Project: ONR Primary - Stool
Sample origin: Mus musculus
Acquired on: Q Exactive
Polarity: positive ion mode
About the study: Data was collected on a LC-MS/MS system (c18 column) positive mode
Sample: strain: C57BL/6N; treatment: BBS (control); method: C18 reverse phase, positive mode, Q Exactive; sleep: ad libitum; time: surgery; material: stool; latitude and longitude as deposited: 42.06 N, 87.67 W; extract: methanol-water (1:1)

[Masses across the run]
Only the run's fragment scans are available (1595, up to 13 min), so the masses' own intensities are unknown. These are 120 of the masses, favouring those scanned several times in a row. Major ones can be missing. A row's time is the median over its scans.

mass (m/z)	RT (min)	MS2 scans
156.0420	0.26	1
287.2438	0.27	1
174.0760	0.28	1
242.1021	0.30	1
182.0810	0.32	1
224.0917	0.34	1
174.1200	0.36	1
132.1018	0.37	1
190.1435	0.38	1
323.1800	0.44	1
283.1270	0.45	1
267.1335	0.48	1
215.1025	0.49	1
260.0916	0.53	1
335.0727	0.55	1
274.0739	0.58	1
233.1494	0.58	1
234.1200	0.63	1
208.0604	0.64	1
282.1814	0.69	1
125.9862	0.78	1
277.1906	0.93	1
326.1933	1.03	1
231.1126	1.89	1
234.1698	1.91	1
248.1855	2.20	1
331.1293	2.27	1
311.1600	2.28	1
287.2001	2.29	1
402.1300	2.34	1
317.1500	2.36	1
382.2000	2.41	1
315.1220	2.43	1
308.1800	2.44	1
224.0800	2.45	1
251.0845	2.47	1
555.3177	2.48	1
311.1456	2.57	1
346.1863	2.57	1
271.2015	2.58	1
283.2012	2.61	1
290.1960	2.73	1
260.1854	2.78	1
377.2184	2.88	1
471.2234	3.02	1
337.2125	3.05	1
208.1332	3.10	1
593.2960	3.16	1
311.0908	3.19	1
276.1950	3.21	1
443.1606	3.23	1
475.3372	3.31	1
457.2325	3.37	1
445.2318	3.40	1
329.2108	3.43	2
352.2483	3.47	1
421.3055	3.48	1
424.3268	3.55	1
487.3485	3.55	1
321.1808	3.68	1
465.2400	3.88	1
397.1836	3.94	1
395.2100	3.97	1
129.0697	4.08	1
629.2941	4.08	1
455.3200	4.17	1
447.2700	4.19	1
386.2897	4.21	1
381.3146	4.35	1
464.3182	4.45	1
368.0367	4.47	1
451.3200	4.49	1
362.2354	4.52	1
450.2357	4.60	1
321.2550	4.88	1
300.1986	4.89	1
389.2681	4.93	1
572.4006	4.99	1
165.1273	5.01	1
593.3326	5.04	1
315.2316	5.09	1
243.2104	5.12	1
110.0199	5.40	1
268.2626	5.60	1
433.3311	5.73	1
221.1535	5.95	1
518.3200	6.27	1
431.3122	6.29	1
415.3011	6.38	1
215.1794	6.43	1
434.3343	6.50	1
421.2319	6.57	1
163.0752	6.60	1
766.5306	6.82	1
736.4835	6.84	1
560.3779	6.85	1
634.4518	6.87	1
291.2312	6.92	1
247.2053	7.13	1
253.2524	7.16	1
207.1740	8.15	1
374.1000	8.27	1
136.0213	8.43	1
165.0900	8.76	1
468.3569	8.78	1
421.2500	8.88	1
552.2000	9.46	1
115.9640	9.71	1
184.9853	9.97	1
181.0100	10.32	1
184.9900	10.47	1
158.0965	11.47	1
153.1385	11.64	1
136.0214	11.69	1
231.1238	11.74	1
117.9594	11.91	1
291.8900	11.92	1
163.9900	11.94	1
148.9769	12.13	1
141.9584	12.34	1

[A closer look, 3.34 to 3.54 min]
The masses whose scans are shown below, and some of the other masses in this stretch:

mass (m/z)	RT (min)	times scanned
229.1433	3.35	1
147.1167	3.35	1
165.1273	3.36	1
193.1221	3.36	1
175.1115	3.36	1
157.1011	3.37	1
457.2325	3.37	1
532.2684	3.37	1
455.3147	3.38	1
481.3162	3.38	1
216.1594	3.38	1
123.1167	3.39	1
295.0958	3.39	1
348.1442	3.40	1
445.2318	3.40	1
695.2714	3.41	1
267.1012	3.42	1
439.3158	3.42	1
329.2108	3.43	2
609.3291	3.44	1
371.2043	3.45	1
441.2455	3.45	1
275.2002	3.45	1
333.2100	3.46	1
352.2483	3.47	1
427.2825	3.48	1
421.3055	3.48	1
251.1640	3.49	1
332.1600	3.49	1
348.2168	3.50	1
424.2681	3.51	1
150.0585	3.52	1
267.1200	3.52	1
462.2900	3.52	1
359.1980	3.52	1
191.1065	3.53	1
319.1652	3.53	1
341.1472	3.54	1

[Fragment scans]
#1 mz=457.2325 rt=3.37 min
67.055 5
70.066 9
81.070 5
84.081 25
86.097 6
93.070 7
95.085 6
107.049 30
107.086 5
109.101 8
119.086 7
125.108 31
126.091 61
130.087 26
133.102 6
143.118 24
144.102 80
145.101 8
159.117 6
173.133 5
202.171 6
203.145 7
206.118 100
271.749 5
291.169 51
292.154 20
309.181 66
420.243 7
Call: Formula candidates: C25H33N2O6+ 0.63. If C25H33N2O6+: assigned ions: 309.181 C16H25N2O4+, 292.154 C16H22NO4+, 291.169 C16H23N2O3+, 206.118 C12H16NO2+, 173.133 C13H17+, 159.117 C12H15+, 145.101 C11H13+, 144.102 C7H14NO2+, 143.118 C7H15N2O+, 133.102 C10H13+, 130.087 C6H12NO2+, 126.091 C7H12NO+, 125.108 C7H13N2+, 119.086 C9H11+, 109.101 C8H13+, 107.086 C8H11+, 107.049 C7H7O+, 95.085 C7H11+, 93.070 C7H9+, 86.097 C5H12N+, 84.081 C5H10N+, 81.070 C6H9+, 70.066 C4H8N+, 67.055 C5H7+.

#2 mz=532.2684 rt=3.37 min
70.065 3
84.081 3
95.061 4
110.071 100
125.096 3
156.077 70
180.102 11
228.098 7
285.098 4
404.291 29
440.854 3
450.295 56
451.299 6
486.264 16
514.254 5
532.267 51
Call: Formula candidates: C24H42N3O8S+ 0.53. If right, neutral C24H41N3O8S, [M+H]+. If C24H42N3O8S+: assigned ions: 486.264 C23H40N3O6S+, 450.295 C24H40N3O5+, 404.291 C23H38N3O3+, 228.098 C9H14N3O4+, 180.102 C10H14NO2+, 156.077 C6H10N3O2+, 110.071 C5H8N3+, 95.061 C5H7N2+. Losses from the precursor: CH2O2 to 486.264.

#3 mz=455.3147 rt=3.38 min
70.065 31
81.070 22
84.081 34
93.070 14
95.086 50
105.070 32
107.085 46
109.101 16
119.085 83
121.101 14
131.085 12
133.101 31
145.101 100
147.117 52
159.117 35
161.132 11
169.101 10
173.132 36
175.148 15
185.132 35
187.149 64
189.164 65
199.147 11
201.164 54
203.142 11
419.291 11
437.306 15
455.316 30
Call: Small ions: 173.132 C13H17+, 169.101 C13H13+, 161.132 C12H17+, 159.117 C12H15+, 147.117 C11H15+, 145.101 C11H13+, 133.101 C10H13+, 131.085 C10H11+, 121.101 C9H13+, 119.085 C9H11+, 109.101 C8H13+, 107.085 C8H11+, 105.070 C8H9+, 95.086 C7H11+, 93.070 C7H9+, 84.081 C5H10N+, 81.070 C6H9+, 70.065 C4H8N+. Often a marker: 84.081 (lysine or pipecolate immonium), 70.065 (proline immonium); isomers are possible.

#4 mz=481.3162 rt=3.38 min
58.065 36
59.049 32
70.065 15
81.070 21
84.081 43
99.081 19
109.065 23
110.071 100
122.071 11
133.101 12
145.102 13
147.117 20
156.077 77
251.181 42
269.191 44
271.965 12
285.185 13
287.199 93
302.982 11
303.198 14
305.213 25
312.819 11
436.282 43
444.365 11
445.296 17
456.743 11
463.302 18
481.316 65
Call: Formula candidates: C28H41N4O3+ 0.09. Losses from the precursor: 2 H2O to 445.296. Small ions: 156.077 C6H10N3O2+, 147.117 C11H15+, 145.102 C11H13+, 133.101 C10H13+, 122.071 C6H8N3+, 110.071 C5H8N3+, 109.065 C7H9O+, 99.081 C6H11O+, 84.081 C5H10N+, 81.070 C6H9+, 70.065 C4H8N+, 59.049 C3H7O+, 58.065 C3H8N+. Often a marker: 110.071 (histidine immonium), 84.081 (lysine or pipecolate immonium); isomers are possible.

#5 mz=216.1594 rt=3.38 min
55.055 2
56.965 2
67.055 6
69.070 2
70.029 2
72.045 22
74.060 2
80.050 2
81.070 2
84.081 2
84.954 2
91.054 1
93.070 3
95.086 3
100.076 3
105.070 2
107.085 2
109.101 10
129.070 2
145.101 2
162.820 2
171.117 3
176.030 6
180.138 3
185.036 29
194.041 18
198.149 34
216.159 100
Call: Best ion formula, uncertain: C11H22NO3+. Confidence 0.54.
Annotated peaks: 216.159: C11H22NO3+ precursor | 198.149: C11H20NO2+ loss of H2O | 180.138: C11H18NO+ loss of 2 H2O | 145.101: C11H13+ | 109.101: C8H13+ loss of C3H9NO3 | 107.085: C8H11+ | 105.070: C8H9+ | 100.076: C5H10NO+ loss of C6H12O2 | 95.086: C7H11+ loss of C4H11NO3 | 93.070: C7H9+ | 91.054: C7H7+ | 84.081: C5H10N+ loss of C6H12O3 | 81.070: C6H9+ loss of C5H13NO3 | 80.050: C5H6N+ | 74.060: C3H8NO+ loss of C8H14O2 | 72.045: C3H6NO+ loss of C8H16O2 | 70.029: C3H4NO+ loss of C8H18O2 | 69.070: C5H9+ loss of C6H13NO3 | 67.055: C5H7+ loss of C6H15NO3 | 55.055: C4H7+ loss of C7H15NO3

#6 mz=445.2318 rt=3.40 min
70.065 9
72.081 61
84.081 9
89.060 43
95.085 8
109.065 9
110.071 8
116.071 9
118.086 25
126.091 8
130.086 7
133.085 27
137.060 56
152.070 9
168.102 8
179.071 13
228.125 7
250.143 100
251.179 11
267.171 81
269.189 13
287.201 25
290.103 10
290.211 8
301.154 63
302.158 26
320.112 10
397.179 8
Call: Ion C24H33N2O6+, likely [M+H]+ of C24H32N2O6; structure open. Confidence 0.75.
Annotated peaks: 320.112: C16H18NO6+ loss of C8H15N | 301.154: C17H21N2O3+ loss of C7H12O3 | 290.211: C18H28NO2+ loss of C6H5NO4 | 290.103: C15H16NO5+ loss of C9H17NO | 287.201: C19H27O2+ loss of C5H6N2O4 | 269.189: C19H25O+ loss of C5H8N2O5 | 267.171: C14H23N2O3+ loss of C10H10O3 | 251.179: C19H23+ loss of C5H10N2O6 | 250.143: C14H20NO3+ loss of C10H13NO3 | 179.071: C10H11O3+ | 168.102: C9H14NO2+ | 152.070: C8H10NO2+ | 137.060: C8H9O2+ | 130.086: C6H12NO2+ | 126.091: C7H12NO+ | 118.086: C5H12NO2+ | 116.071: C5H10NO2+ | 109.065: C7H9O+ | 95.085: C7H11+ | 84.081: C5H10N+ | 72.081: C4H10N+ | 70.065: C4H8N+
Ranked candidates for C24H32N2O6 [M+H]+: JBIR-94, COc1cc(CCC(=O)NCCCCNC(=O)CCc2ccc(O)c(OC)c2)ccc1O 0.40 | COc1ccc(CCC(=O)NCCCCNC(=O)CCc2ccc(OC)c(O)c2)cc1O (in silico) 0.03 | something else 0.57

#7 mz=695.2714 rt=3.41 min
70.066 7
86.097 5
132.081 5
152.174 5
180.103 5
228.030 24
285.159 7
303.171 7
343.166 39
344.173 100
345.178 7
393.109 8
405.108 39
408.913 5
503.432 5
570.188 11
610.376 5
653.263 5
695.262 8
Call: Small ions: 132.081 C9H10N+, 70.066 C4H8N+.

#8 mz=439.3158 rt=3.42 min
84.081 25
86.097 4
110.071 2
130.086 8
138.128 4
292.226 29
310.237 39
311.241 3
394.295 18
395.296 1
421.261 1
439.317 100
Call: Best ion formula, uncertain: C24H43N2O5+. This scan alone may not settle the call. Confidence 0.73.
Annotated peaks: 439.317: C24H43N2O5+ precursor | 394.295: C23H40NO4+ loss of CH3NO | 310.237: C18H32NO3+ loss of C6H11NO2 | 292.226: C18H30NO2+ loss of C6H13NO3 | 138.128: C9H16N+ | 130.086: C6H12NO2+ | 86.097: C5H12N+ | 84.081: C5H10N+

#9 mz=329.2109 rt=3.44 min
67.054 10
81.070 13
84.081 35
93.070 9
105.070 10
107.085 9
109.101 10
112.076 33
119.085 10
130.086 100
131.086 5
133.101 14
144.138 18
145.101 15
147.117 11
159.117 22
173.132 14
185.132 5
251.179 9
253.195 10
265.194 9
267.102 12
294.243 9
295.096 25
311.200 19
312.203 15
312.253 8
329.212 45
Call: Losses from the precursor: H2O to 311.200. Small ions: 173.132 C13H17+, 159.117 C12H15+, 147.117 C11H15+, 145.101 C11H13+, 144.138 C8H18NO+, 133.101 C10H13+, 131.086 C10H11+, 119.085 C9H11+, 112.076 C6H10NO+, 109.101 C8H13+, 107.085 C8H11+, 105.070 C8H9+, 93.070 C7H9+, 84.081 C5H10N+, 81.070 C6H9+, 67.054 C5H7+. Often a marker: 84.081 (lysine or pipecolate immonium); isomers are possible.

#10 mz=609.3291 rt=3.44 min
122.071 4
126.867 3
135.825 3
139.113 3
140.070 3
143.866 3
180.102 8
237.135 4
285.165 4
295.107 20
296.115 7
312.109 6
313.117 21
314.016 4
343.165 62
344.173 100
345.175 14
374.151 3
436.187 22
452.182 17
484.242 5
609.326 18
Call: Best ion formula, uncertain: C33H45N4O7+. Confidence 0.74. Class: Tetrapyrroles and derivatives. This scan alone may not settle the call.
Annotated peaks: 609.326: C33H45N4O7+ precursor | 452.182: C24H26N3O6+ loss of C9H19NO | 436.187: C24H26N3O5+ loss of C9H19NO2 | 344.173: C19H24N2O4+• | 343.165: C19H23N2O4+ | 313.117: C17H17N2O4+ | 295.107: C17H15N2O3+ | 180.102: C10H14NO2+

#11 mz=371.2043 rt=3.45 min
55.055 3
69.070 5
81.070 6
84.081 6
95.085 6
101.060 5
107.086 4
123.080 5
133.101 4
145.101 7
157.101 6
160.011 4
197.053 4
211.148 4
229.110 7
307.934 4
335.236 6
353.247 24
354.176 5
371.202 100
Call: Small ions: 157.101 C12H13+, 145.101 C11H13+, 133.101 C10H13+, 107.086 C8H11+, 101.060 C5H9O2+, 95.085 C7H11+, 84.081 C5H10N+, 81.070 C6H9+, 69.070 C5H9+, 55.055 C4H7+. Often a marker: 84.081 (lysine or pipecolate immonium); isomers are possible.

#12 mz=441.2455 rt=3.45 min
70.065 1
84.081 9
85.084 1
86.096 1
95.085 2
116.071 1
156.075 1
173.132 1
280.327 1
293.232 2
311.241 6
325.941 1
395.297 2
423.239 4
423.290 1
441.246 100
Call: Small ions: 173.132 C13H17+, 116.071 C5H10NO2+, 95.085 C7H11+, 86.096 C5H12N+, 84.081 C5H10N+, 70.065 C4H8N+. Often a marker: 84.081 (lysine or pipecolate immonium); isomers are possible.

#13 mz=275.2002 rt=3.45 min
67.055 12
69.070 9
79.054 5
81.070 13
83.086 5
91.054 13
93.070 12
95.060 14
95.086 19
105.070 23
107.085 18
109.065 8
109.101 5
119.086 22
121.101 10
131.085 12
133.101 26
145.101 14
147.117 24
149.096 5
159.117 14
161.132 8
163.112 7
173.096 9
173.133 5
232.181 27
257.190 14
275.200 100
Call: Losses from the precursor: H2O to 257.190. Small ions: 173.133 C13H17+, 163.112 C11H15O+, 161.132 C12H17+, 159.117 C12H15+, 149.096 C10H13O+, 147.117 C11H15+, 145.101 C11H13+, 133.101 C10H13+, 131.085 C10H11+, 121.101 C9H13+, 119.086 C9H11+, 109.101 C8H13+, 109.065 C7H9O+, 107.085 C8H11+, 105.070 C8H9+, 95.086 C7H11+, 93.070 C7H9+, 91.054 C7H7+, 83.086 C6H11+, 81.070 C6H9+, 79.054 C6H7+, 69.070 C5H9+, 67.055 C5H7+. Often a marker: 91.054 (benzyl or tropylium); isomers are possible.

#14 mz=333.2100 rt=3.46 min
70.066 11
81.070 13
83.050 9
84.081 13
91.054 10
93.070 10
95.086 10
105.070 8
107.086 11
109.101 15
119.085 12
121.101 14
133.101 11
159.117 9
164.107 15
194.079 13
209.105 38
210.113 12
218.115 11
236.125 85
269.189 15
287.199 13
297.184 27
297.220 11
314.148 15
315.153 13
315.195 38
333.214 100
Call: Small ions: 159.117 C12H15+, 133.101 C10H13+, 121.101 C9H13+, 119.085 C9H11+, 109.101 C8H13+, 107.086 C8H11+, 105.070 C8H9+, 95.086 C7H11+, 93.070 C7H9+, 91.054 C7H7+, 84.081 C5H10N+, 83.050 C5H7O+, 81.070 C6H9+, 70.066 C4H8N+. Often a marker: 84.081 (lysine or pipecolate immonium); isomers are possible.

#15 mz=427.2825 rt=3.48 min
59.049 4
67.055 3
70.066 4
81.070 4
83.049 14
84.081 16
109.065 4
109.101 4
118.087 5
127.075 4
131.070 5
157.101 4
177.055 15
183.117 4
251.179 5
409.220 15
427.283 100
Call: Small ions: 157.101 C12H13+, 131.070 C6H11O3+, 127.075 C7H11O2+, 109.101 C8H13+, 109.065 C7H9O+, 84.081 C5H10N+, 83.049 C5H7O+, 81.070 C6H9+, 70.066 C4H8N+, 67.055 C5H7+, 59.049 C3H7O+. Often a marker: 84.081 (lysine or pipecolate immonium), 70.066 (proline immonium); isomers are possible.

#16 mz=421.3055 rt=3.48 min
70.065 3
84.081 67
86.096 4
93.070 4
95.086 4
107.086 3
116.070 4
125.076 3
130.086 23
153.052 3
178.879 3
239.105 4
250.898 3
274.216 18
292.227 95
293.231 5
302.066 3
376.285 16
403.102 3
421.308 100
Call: Best ion formula, uncertain: C24H41N2O4+. Confidence 0.73.
Annotated peaks: 421.308: C24H41N2O4+ precursor | 376.285: C23H38NO3+ loss of CH3NO | 292.227: C18H30NO2+ loss of C6H11NO2 | 274.216: C18H28NO+ loss of C6H13NO3 | 130.086: C6H12NO2+ | 93.070: C7H9+ | 84.081: C5H10N+

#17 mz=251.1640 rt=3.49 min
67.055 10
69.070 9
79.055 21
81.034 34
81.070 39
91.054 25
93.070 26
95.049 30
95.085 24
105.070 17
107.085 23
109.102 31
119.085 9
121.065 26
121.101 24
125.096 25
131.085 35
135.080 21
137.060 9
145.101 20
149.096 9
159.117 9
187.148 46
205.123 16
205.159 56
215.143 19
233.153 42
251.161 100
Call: Losses from the precursor: H2O to 233.153, 2 H2O to 215.143, CH2O2 to 205.159, CH2O2 + H2O to 187.148. Small ions: 159.117 C12H15+, 149.096 C10H13O+, 145.101 C11H13+, 137.060 C8H9O2+, 135.080 C9H11O+, 131.085 C10H11+, 125.096 C8H13O+, 121.101 C9H13+, 121.065 C8H9O+, 119.085 C9H11+, 109.102 C8H13+, 107.085 C8H11+, 105.070 C8H9+, 95.085 C7H11+, 95.049 C6H7O+, 93.070 C7H9+, 91.054 C7H7+, 81.070 C6H9+, 81.034 C5H5O+, 79.055 C6H7+, 69.070 C5H9+, 67.055 C5H7+. Often a marker: 91.054 (benzyl or tropylium); isomers are possible.

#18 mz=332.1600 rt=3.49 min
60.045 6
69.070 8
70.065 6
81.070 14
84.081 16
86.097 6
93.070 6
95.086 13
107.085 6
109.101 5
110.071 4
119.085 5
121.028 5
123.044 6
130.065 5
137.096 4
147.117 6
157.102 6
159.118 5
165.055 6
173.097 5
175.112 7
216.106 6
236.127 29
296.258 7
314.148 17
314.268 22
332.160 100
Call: Best ion formula, uncertain: C17H22N3O4+. This scan alone may not settle the call. Confidence 0.83.
Annotated peaks: 332.160: C17H22N3O4+ precursor | 175.112: C12H15O+ loss of C5H7N3O3 | 173.097: C12H13O+ loss of C5H9N3O3 | 165.055: C9H9O3+ loss of C8H13N3O | 159.118: C12H15+ loss of C5H7N3O4 | 157.102: C12H13+ loss of C5H9N3O4 | 147.117: C11H15+ loss of C6H7N3O4 | 137.096: C9H13O+ loss of C8H9N3O3 | 130.065: C9H8N+ | 123.044: C7H7O2+ | 121.028: C7H5O2+ | 119.085: C9H11+ | 110.071: C5H8N3+ | 109.101: C8H13+ | 107.085: C8H11+ | 95.086: C7H11+ | 93.070: C7H9+ | 86.097: C5H12N+ | 84.081: C5H10N+ | 81.070: C6H9+ | 70.065: C4H8N+ | 69.070: C5H9+ | 60.045: C2H6NO+
Ranked candidates for C17H21N3O4 [M+H]+: COc1cc(C=CCNC(Cc2cncn2C)C(=O)O)ccc1O 0.11 | something else 0.89

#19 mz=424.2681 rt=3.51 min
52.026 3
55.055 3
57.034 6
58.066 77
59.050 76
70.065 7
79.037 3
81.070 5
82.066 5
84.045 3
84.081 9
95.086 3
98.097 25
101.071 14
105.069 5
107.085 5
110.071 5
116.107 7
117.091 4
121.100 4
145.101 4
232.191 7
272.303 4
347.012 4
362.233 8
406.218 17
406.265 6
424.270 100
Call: Formula candidates: C23H38NO6+ 0.56. If C23H38NO6+: peaks explained: 362.233 C21H32NO4+, 232.191 C12H26NO3+, 145.101 C11H13+, 121.100 C9H13+, 117.091 C6H13O2+, 107.085 C8H11+, 105.069 C8H9+, 95.086 C7H11+, 81.070 C6H9+, 59.050 C3H7O+, 57.034 C3H5O+.

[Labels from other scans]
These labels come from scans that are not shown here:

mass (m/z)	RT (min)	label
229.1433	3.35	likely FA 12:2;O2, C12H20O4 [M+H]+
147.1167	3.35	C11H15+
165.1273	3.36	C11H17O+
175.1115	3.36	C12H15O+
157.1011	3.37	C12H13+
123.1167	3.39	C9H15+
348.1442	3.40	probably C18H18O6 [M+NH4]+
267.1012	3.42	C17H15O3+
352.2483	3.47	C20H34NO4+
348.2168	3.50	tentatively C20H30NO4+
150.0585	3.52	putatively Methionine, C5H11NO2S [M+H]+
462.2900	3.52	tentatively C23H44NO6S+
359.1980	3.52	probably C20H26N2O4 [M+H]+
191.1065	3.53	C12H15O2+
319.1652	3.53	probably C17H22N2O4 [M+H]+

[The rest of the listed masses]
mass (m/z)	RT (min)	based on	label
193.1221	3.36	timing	probably [M+H-2H2O]+ of the molecule that gives 229.1433 (likely FA 12:2;O2)
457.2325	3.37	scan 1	unlabelled
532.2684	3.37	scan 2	unlabelled
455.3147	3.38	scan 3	unlabelled
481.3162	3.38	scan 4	unlabelled
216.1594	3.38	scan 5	tentatively C11H22NO3+
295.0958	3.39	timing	probably [M+H-2H2O]+ of the molecule that gives 348.1442 (C18H18O6)
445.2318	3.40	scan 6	probably C24H32N2O6 [M+H]+
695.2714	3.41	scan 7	unlabelled
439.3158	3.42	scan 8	tentatively C24H43N2O5+
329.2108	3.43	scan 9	unlabelled
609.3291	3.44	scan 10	tentatively C33H45N4O7+
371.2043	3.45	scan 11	unlabelled
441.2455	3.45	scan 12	unlabelled
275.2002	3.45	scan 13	unlabelled
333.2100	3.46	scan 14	unlabelled
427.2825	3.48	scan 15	unlabelled
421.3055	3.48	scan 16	tentatively C24H41N2O4+
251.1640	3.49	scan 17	unlabelled
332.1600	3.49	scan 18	tentatively C17H22N3O4+
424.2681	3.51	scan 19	unlabelled
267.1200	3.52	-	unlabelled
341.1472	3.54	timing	probably [M+Na]+ of the molecule that gives 319.1652 (C17H22N2O4)

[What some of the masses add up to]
- At 3.35 min, 2 masses probably come from one molecule, likely FA 12:2;O2 (C12H20O4): 229.1433 [M+H]+ and 193.1221 [M+H-2H2O]+.
- At 3.40 min, 2 masses probably come from one molecule, C18H18O6: 348.1442 [M+NH4]+ and 295.0958 [M+H-2H2O]+.
- At 3.53 min, 2 masses probably come from one molecule, C17H22N2O4: 319.1652 [M+H]+ and 341.1472 [M+Na]+.